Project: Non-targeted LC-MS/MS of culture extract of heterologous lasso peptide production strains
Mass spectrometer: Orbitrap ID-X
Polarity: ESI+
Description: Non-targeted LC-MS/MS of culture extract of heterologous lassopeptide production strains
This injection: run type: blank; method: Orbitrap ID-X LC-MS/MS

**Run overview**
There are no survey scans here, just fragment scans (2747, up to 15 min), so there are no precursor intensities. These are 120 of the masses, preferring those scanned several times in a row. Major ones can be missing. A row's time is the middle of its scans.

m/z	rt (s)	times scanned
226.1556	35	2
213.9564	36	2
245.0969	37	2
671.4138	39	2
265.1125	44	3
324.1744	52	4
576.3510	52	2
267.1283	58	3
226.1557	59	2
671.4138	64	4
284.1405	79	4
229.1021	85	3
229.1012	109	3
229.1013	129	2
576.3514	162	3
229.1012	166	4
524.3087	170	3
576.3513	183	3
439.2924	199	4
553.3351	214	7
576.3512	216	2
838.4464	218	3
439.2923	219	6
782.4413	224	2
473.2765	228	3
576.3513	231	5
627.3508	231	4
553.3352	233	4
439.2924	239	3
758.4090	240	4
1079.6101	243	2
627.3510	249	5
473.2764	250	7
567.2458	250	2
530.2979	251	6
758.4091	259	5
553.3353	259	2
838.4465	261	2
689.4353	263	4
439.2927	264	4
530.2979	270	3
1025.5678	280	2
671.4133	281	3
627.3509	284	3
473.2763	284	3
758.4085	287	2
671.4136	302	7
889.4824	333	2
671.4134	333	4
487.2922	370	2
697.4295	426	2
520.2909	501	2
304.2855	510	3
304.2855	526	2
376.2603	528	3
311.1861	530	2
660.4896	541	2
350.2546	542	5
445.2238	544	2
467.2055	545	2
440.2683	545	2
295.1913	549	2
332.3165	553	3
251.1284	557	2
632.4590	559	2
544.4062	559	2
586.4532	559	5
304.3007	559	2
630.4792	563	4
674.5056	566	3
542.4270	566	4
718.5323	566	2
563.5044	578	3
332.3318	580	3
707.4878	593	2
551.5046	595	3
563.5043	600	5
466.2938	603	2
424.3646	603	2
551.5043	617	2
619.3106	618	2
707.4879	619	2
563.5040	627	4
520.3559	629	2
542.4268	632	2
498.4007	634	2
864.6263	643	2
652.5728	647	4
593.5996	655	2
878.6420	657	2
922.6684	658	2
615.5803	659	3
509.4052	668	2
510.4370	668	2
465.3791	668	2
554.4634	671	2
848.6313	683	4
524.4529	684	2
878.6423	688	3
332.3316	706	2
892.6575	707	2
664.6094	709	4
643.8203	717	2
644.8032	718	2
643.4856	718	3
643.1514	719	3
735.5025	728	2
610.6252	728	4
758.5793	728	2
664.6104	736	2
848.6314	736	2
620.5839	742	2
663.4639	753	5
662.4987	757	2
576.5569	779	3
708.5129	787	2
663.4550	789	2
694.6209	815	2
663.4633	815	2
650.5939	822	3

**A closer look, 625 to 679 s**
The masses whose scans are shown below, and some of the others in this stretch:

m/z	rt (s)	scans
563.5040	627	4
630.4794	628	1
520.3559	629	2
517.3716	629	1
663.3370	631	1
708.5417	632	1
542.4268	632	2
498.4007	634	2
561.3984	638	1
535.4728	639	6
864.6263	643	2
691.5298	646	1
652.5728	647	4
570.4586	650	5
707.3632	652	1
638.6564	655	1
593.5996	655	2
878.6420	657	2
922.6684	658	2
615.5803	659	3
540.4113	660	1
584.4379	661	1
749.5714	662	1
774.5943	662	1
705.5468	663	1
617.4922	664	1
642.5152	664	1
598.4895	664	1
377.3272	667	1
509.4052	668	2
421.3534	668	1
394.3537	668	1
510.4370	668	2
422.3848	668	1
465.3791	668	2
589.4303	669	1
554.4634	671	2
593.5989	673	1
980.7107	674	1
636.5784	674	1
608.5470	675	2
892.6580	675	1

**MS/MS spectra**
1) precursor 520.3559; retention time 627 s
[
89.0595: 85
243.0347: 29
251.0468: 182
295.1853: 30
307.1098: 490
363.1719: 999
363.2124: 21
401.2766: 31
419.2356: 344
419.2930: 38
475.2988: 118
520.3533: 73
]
[M+NH4]+ of C30H47O4P; best candidate, uncertain: bis(2,4-ditert-butylphenyl) ethyl phosphate, CCOP(=O)(Oc1ccc(C(C)(C)C)cc1C(C)(C)C)Oc1ccc(C(C)(C)C)cc1C(C)(C)C. Estimated probability 0.64.
Candidates for C30H47O4P [M+NH4]+, with the chance of each:
  bis(2,4-ditert-butylphenyl) ethyl phosphate, CCOP(=O)(Oc1ccc(C(C)(C)C)cc1C(C)(C)C)Oc1ccc(C(C)(C)C)cc1C(C)(C)C (64%)
  other (36%)
Peak assignments:
  520.3533 C30H51NO4P+ precursor
  419.2356 C24H36O4P+
  363.1719 C20H28O4P+
  307.1098 C16H20O4P+
  251.0468 C12H12O4P+

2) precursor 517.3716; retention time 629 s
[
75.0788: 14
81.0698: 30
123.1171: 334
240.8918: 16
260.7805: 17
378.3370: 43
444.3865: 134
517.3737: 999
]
Ion C26H54NaO8+, likely [M+Na]+ of C26H54O8; structure open. Estimated probability 0.89. Likely class: Organooxygen compounds. This ion alone may not settle the call.
Peak assignments:
  517.3737 C26H54NaO8+ precursor
  123.1171 C9H15+
  81.0698 C6H9+

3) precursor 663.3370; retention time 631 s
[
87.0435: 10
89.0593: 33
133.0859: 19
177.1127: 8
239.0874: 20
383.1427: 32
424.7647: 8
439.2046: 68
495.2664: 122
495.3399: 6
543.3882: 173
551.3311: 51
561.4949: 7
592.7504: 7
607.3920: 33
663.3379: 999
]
Ion formula probably C31H47N6O10+. The call may need more than this one scan. Estimated probability 0.75.
Candidates for C31H46N6O10 [M+H]+, with the chance of each:
  CC(NC(=O)C1CCCN1C(=O)C(NC(=O)C(Cc1ccccc1)NC(=O)C(N)CCC(=O)O)C(C)O)C(=O)NC(C(=O)O)C(C)C (in silico) (12%)
  other (88%)
Peak assignments:
  663.3379 C31H47N6O10+ precursor
  495.2664 C20H39N4O10+
  439.2046 C16H31N4O10+
  383.1427 C15H21N5O7+•
  239.0874 C7H15N2O7+
  89.0593 C4H9O2+
  87.0435 C4H7O2+

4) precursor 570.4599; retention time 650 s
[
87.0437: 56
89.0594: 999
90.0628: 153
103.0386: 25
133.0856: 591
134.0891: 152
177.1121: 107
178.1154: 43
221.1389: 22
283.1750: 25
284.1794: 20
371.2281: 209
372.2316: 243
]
Ion C29H64NO9+, likely [M+NH4]+ of C29H60O9; structure open. Estimated probability 0.96. Likely class: Organooxygen compounds.
Candidates for C29H60O9 [M+NH4]+, with the chance of each:
  CCCCCCCCCCCC(C)OCCOCCOCCOCCOCCOCCOCCOCCO (26%)
  CCCCCCCCCCCCCOCCOCCOCCOCCOCCOCCOCCOCCO (14%)
  CCCCCCCCCCC(CC)OCCOCCOCCOCCOCCOCCOCCOCCO (in silico) (4%)
  CCCCCCC(CCCCCC)OCCOCCOCCOCCOCCOCCOCCOCCO (in silico) (3%)
  other (53%)
Peak assignments:
  371.2281 C16H35O9+
  89.0594 C4H9O2+
  87.0437 C4H7O2+

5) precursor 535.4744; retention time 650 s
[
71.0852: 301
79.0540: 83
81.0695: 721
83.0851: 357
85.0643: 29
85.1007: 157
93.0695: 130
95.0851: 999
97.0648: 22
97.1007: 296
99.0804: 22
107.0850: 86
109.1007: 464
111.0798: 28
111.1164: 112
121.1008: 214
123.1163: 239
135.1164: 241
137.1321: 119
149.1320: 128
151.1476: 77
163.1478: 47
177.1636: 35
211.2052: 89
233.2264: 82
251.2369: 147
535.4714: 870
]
Ion formula probably C34H63O4+.
Peak assignments:
  535.4714 C34H63O4+ precursor
  251.2369 C17H31O+
  233.2264 C17H29+
  211.2052 C14H27O+
  163.1478 C12H19+
  151.1476 C11H19+
  149.1320 C11H17+
  137.1321 C10H17+
  135.1164 C10H15+
  123.1163 C9H15+
  121.1008 C9H13+
  111.1164 C8H15+
  109.1007 C8H13+
  107.0850 C8H11+
  97.1007 C7H13+
  95.0851 C7H11+
  93.0695 C7H9+
  85.1007 C6H13+
  83.0851 C6H11+
  81.0695 C6H9+
  79.0540 C6H7+
  71.0852 C5H11+

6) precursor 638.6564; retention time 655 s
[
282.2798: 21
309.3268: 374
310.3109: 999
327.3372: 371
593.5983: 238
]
Tentative formulas, best first: C40H84N3O2+, score 0.33. Neutral losses: C2H7N to 593.5983.

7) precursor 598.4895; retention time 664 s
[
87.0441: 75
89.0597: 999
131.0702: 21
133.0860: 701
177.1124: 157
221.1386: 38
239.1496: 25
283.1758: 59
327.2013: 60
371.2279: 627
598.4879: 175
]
Ion C31H68NO9+, likely [M+NH4]+ of C31H64O9; structure open. Estimated probability 0.93.
Candidates for C31H64O9 [M+NH4]+, with the chance of each:
  CCCCCCCCCCCCCCCOCCOCCOCCOCCOCCOCCOCCOCCO (26%)
  CCCCCCCCCCCCCC(C)OCCOCCOCCOCCOCCOCCOCCOCCO (in silico) (5%)
  CC(C)CCCC(C)CCCC(C)CCOCCOCCOCCOCCOCCOCCOCCOCCO (4%)
  other (65%)
Peak assignments:
  598.4879 C31H68NO9+ precursor
  371.2279 C16H35O9+
  327.2013 C14H31O8+
  283.1758 C12H27O7+
  87.0441 C4H7O2+

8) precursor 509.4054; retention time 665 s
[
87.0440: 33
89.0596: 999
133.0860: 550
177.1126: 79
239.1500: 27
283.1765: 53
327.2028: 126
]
Ion C27H57O8+, likely [M+H]+ of C27H56O8; structure open. Estimated probability 0.97. Likely class: Organooxygen compounds.
Candidates for C27H56O8 [M+H]+, with the chance of each:
  CCCCCCCCCCCCCOCCOCCOCCOCCOCCOCCOCCO (17%)
  CCCCCCCCCCCC(C)OCCOCCOCCOCCOCCOCCOCCO (in silico) (8%)
  CC(C)CCCCCCCCCCOCCOCCOCCOCCOCCOCCOCCO (4%)
  other (71%)

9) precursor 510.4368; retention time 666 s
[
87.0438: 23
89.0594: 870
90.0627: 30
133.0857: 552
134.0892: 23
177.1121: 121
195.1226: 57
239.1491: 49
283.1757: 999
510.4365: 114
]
Ion C27H60NO7+, likely [M+NH4]+ of C27H56O7; structure open. Estimated probability 0.96.
Candidates for C27H56O7 [M+NH4]+, with the chance of each:
  CCCCCCCCCCCCCCCOCCOCCOCCOCCOCCOCCO (36%)
  CCCCCCCCCCCCCC(C)OCCOCCOCCOCCOCCOCCO (in silico) (7%)
  other (57%)
Peak assignments:
  510.4365 C27H60NO7+ precursor
  283.1757 C12H27O7+
  239.1491 C10H23O6+
  195.1226 C8H19O5+

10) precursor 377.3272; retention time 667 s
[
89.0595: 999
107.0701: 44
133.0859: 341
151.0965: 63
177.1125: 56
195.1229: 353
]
Ion C21H45O5+, likely [M+H]+ of C21H44O5; structure open. Estimated probability 0.98. Likely class: Organooxygen compounds.
Candidates for C21H44O5 [M+H]+, with the chance of each:
  2-[2-[2-(2-tridecoxyethoxy)ethoxy]ethoxy]ethanol, CCCCCCCCCCCCCOCCOCCOCCOCCO (46%)
  2-[2-[2-[2-(11-methyldodecoxy)ethoxy]ethoxy]ethoxy]ethanol, CC(C)CCCCCCCCCCOCCOCCOCCOCCO (3%)
  other (51%)
Peak assignments:
  195.1229 C8H19O5+
  151.0965 C6H15O4+
  107.0701 C4H11O3+

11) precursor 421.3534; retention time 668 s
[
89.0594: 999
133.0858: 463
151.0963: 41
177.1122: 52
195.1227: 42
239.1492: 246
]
Ion C23H49O6+, likely [M+H]+ of C23H48O6; structure open. Estimated probability 0.99. Likely class: Organooxygen compounds.
Candidates for C23H48O6 [M+H]+, with the chance of each:
  2-[2-[2-[2-(2-tridecoxyethoxy)ethoxy]ethoxy]ethoxy]ethanol, CCCCCCCCCCCCCOCCOCCOCCOCCOCCO (16%)
  CCCCCCCCCCCC(C)OCCOCCOCCOCCOCCO (in silico) (8%)
  other (76%)
Peak assignments:
  239.1492 C10H23O6+
  195.1227 C8H19O5+
  151.0963 C6H15O4+

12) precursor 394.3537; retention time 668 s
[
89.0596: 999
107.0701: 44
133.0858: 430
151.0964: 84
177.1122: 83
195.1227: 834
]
Appears at about the same time as scan 10, and together they fit one molecule, C21H44O5, as [M+H]+ there and [M+NH4]+ here. The ion is then C21H48NO5+.
Candidates for C21H44O5 [M+NH4]+, with the chance of each:
  2-[2-[2-(2-tridecoxyethoxy)ethoxy]ethoxy]ethanol, CCCCCCCCCCCCCOCCOCCOCCOCCO (13%)
  2-[2-[2-(2-tridecan-7-yloxyethoxy)ethoxy]ethoxy]ethanol, CCCCCCC(CCCCCC)OCCOCCOCCOCCO (6%)
  CCCCCCCCCCCC(C)OCCOCCOCCOCCO (in silico) (4%)
  other (77%)
Peak assignments:
  195.1227 C8H19O5+
  151.0964 C6H15O4+
  107.0701 C4H11O3+

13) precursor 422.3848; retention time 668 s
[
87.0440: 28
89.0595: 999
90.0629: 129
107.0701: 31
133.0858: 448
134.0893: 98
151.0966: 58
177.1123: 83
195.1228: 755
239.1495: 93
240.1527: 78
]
Ion C23H52NO5+, likely [M+NH4]+ of C23H48O5; structure open. Estimated probability 0.92.
Candidates for C23H48O5 [M+NH4]+, with the chance of each:
  2-[2-[2-(2-pentadecoxyethoxy)ethoxy]ethoxy]ethanol, CCCCCCCCCCCCCCCOCCOCCOCCOCCO (48%)
  other (52%)
Peak assignments:
  195.1228 C8H19O5+
  151.0966 C6H15O4+

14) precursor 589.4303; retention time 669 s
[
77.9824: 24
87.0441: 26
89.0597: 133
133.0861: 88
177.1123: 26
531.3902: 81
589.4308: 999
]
[M+Na]+ of C30H62O9; a weak lead is CCCCCCCCCCCCCCOCCOCCOCCOCCOCCOCCOCCOCCO or something close to it. Estimated probability 0.55. Likely class: Organooxygen compounds. This ion alone may not settle the call.
Peak assignments:
  589.4308 C30H62NaO9+ precursor
  89.0597 C4H9O2+
  87.0441 C4H7O2+

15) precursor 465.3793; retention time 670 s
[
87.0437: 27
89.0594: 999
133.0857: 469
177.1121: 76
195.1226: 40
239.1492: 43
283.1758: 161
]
Ion C25H53O7+, likely [M+H]+ of C25H52O7; structure open. Estimated probability 0.99. Likely class: Organooxygen compounds.
Candidates for C25H52O7 [M+H]+, with the chance of each:
  CCCCCCCCCCCCCOCCOCCOCCOCCOCCOCCO (18%)
  CCCCCCCCCCCC(C)OCCOCCOCCOCCOCCOCCO (in silico) (9%)
  other (73%)
Peak assignments:
  283.1758 C12H27O7+
  239.1492 C10H23O6+
  195.1226 C8H19O5+

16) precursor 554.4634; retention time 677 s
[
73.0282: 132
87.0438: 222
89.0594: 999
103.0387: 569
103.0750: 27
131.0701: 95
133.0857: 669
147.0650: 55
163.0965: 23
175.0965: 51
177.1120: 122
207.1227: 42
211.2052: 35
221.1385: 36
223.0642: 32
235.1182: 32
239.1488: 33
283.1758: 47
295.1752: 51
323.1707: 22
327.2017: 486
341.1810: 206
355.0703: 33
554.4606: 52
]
Ion C29H64NO8+, likely [M+NH4]+ of C29H60O8; structure open. Estimated probability 0.94.
Candidates for C29H60O8 [M+NH4]+, with the chance of each:
  CCCCCCCCCCCCCCCOCCOCCOCCOCCOCCOCCOCCO (24%)
  CCCCCCCCCCCCCC(C)OCCOCCOCCOCCOCCOCCOCCO (in silico) (6%)
  other (70%)
Peak assignments:
  554.4606 C29H64NO8+ precursor
  327.2017 C14H31O8+
  295.1752 C13H27O7+
  283.1758 C12H27O7+
  207.1227 C9H19O5+
  175.0965 C8H15O4+
  147.0650 C6H11O4+
  131.0701 C6H11O3+
  103.0387 C4H7O3+
  87.0438 C4H7O2+
  73.0282 C3H5O2+

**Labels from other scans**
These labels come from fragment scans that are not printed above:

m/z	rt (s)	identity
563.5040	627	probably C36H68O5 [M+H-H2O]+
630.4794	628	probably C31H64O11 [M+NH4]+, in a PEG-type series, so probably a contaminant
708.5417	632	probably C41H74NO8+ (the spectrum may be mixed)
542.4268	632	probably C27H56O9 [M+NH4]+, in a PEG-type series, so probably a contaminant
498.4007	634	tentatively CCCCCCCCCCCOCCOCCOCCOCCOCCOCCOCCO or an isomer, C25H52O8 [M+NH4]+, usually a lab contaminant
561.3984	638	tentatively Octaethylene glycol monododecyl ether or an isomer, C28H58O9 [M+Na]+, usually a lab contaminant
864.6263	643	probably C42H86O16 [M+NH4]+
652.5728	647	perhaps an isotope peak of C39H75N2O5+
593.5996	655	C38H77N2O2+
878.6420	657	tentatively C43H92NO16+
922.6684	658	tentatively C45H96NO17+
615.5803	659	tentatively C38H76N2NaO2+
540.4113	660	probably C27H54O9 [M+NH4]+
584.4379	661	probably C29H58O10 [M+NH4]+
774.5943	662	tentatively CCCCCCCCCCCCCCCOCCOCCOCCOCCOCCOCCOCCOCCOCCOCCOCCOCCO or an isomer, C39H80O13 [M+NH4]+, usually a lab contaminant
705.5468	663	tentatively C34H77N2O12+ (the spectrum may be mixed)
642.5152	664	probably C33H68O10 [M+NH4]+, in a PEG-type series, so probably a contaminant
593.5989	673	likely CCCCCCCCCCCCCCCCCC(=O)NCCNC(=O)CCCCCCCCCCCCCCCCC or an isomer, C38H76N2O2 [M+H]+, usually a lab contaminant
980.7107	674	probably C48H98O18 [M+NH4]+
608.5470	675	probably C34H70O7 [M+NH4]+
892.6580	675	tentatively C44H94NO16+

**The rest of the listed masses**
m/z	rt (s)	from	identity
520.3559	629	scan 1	tentatively bis(2,4-ditert-butylphenyl) ethyl phosphate, C30H47O4P [M+NH4]+, usually a lab contaminant
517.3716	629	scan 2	probably C26H54O8 [M+Na]+
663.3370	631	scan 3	tentatively C31H47N6O10+
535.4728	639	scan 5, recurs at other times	tentatively C34H63O4+ (perhaps background, or a peak's tail)
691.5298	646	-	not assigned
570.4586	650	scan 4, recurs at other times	probably C29H60O9 [M+NH4]+ (perhaps background, or a peak's tail)
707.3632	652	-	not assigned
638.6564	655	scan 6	not assigned
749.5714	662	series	probably a PEG-type polymer or detergent, in a series with steps of C2H4O
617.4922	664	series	probably a PEG-type polymer or detergent, in a series with steps of C2H4O
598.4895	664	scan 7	probably C31H64O9 [M+NH4]+, in a PEG-type series, so probably a contaminant
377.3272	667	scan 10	probably C21H44O5 [M+H]+, in a PEG-type series, so probably a contaminant
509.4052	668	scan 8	probably C27H56O8 [M+H]+, in a PEG-type series, so probably a contaminant
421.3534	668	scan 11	probably C23H48O6 [M+H]+, in a PEG-type series, so probably a contaminant
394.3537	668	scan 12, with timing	probably [M+NH4]+ of the molecule that gives 377.3272 (C21H44O5), in a PEG-type series, so probably a contaminant
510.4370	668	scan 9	probably C27H56O7 [M+NH4]+, in a PEG-type series, so probably a contaminant
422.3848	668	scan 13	probably C23H48O5 [M+NH4]+, in a PEG-type series, so probably a contaminant
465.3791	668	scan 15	probably C25H52O7 [M+H]+, in a PEG-type series, so probably a contaminant
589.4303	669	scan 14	tentatively CCCCCCCCCCCCCCOCCOCCOCCOCCOCCOCCOCCOCCO or an isomer, C30H62O9 [M+Na]+, usually a lab contaminant
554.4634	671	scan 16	probably C29H60O8 [M+NH4]+, in a PEG-type series, so probably a contaminant
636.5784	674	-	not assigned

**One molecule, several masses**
- At 667 s, 2 masses probably come from one molecule, C21H44O5, in a PEG-type series, so probably a contaminant: 377.3272 [M+H]+ and 394.3537 [M+NH4]+.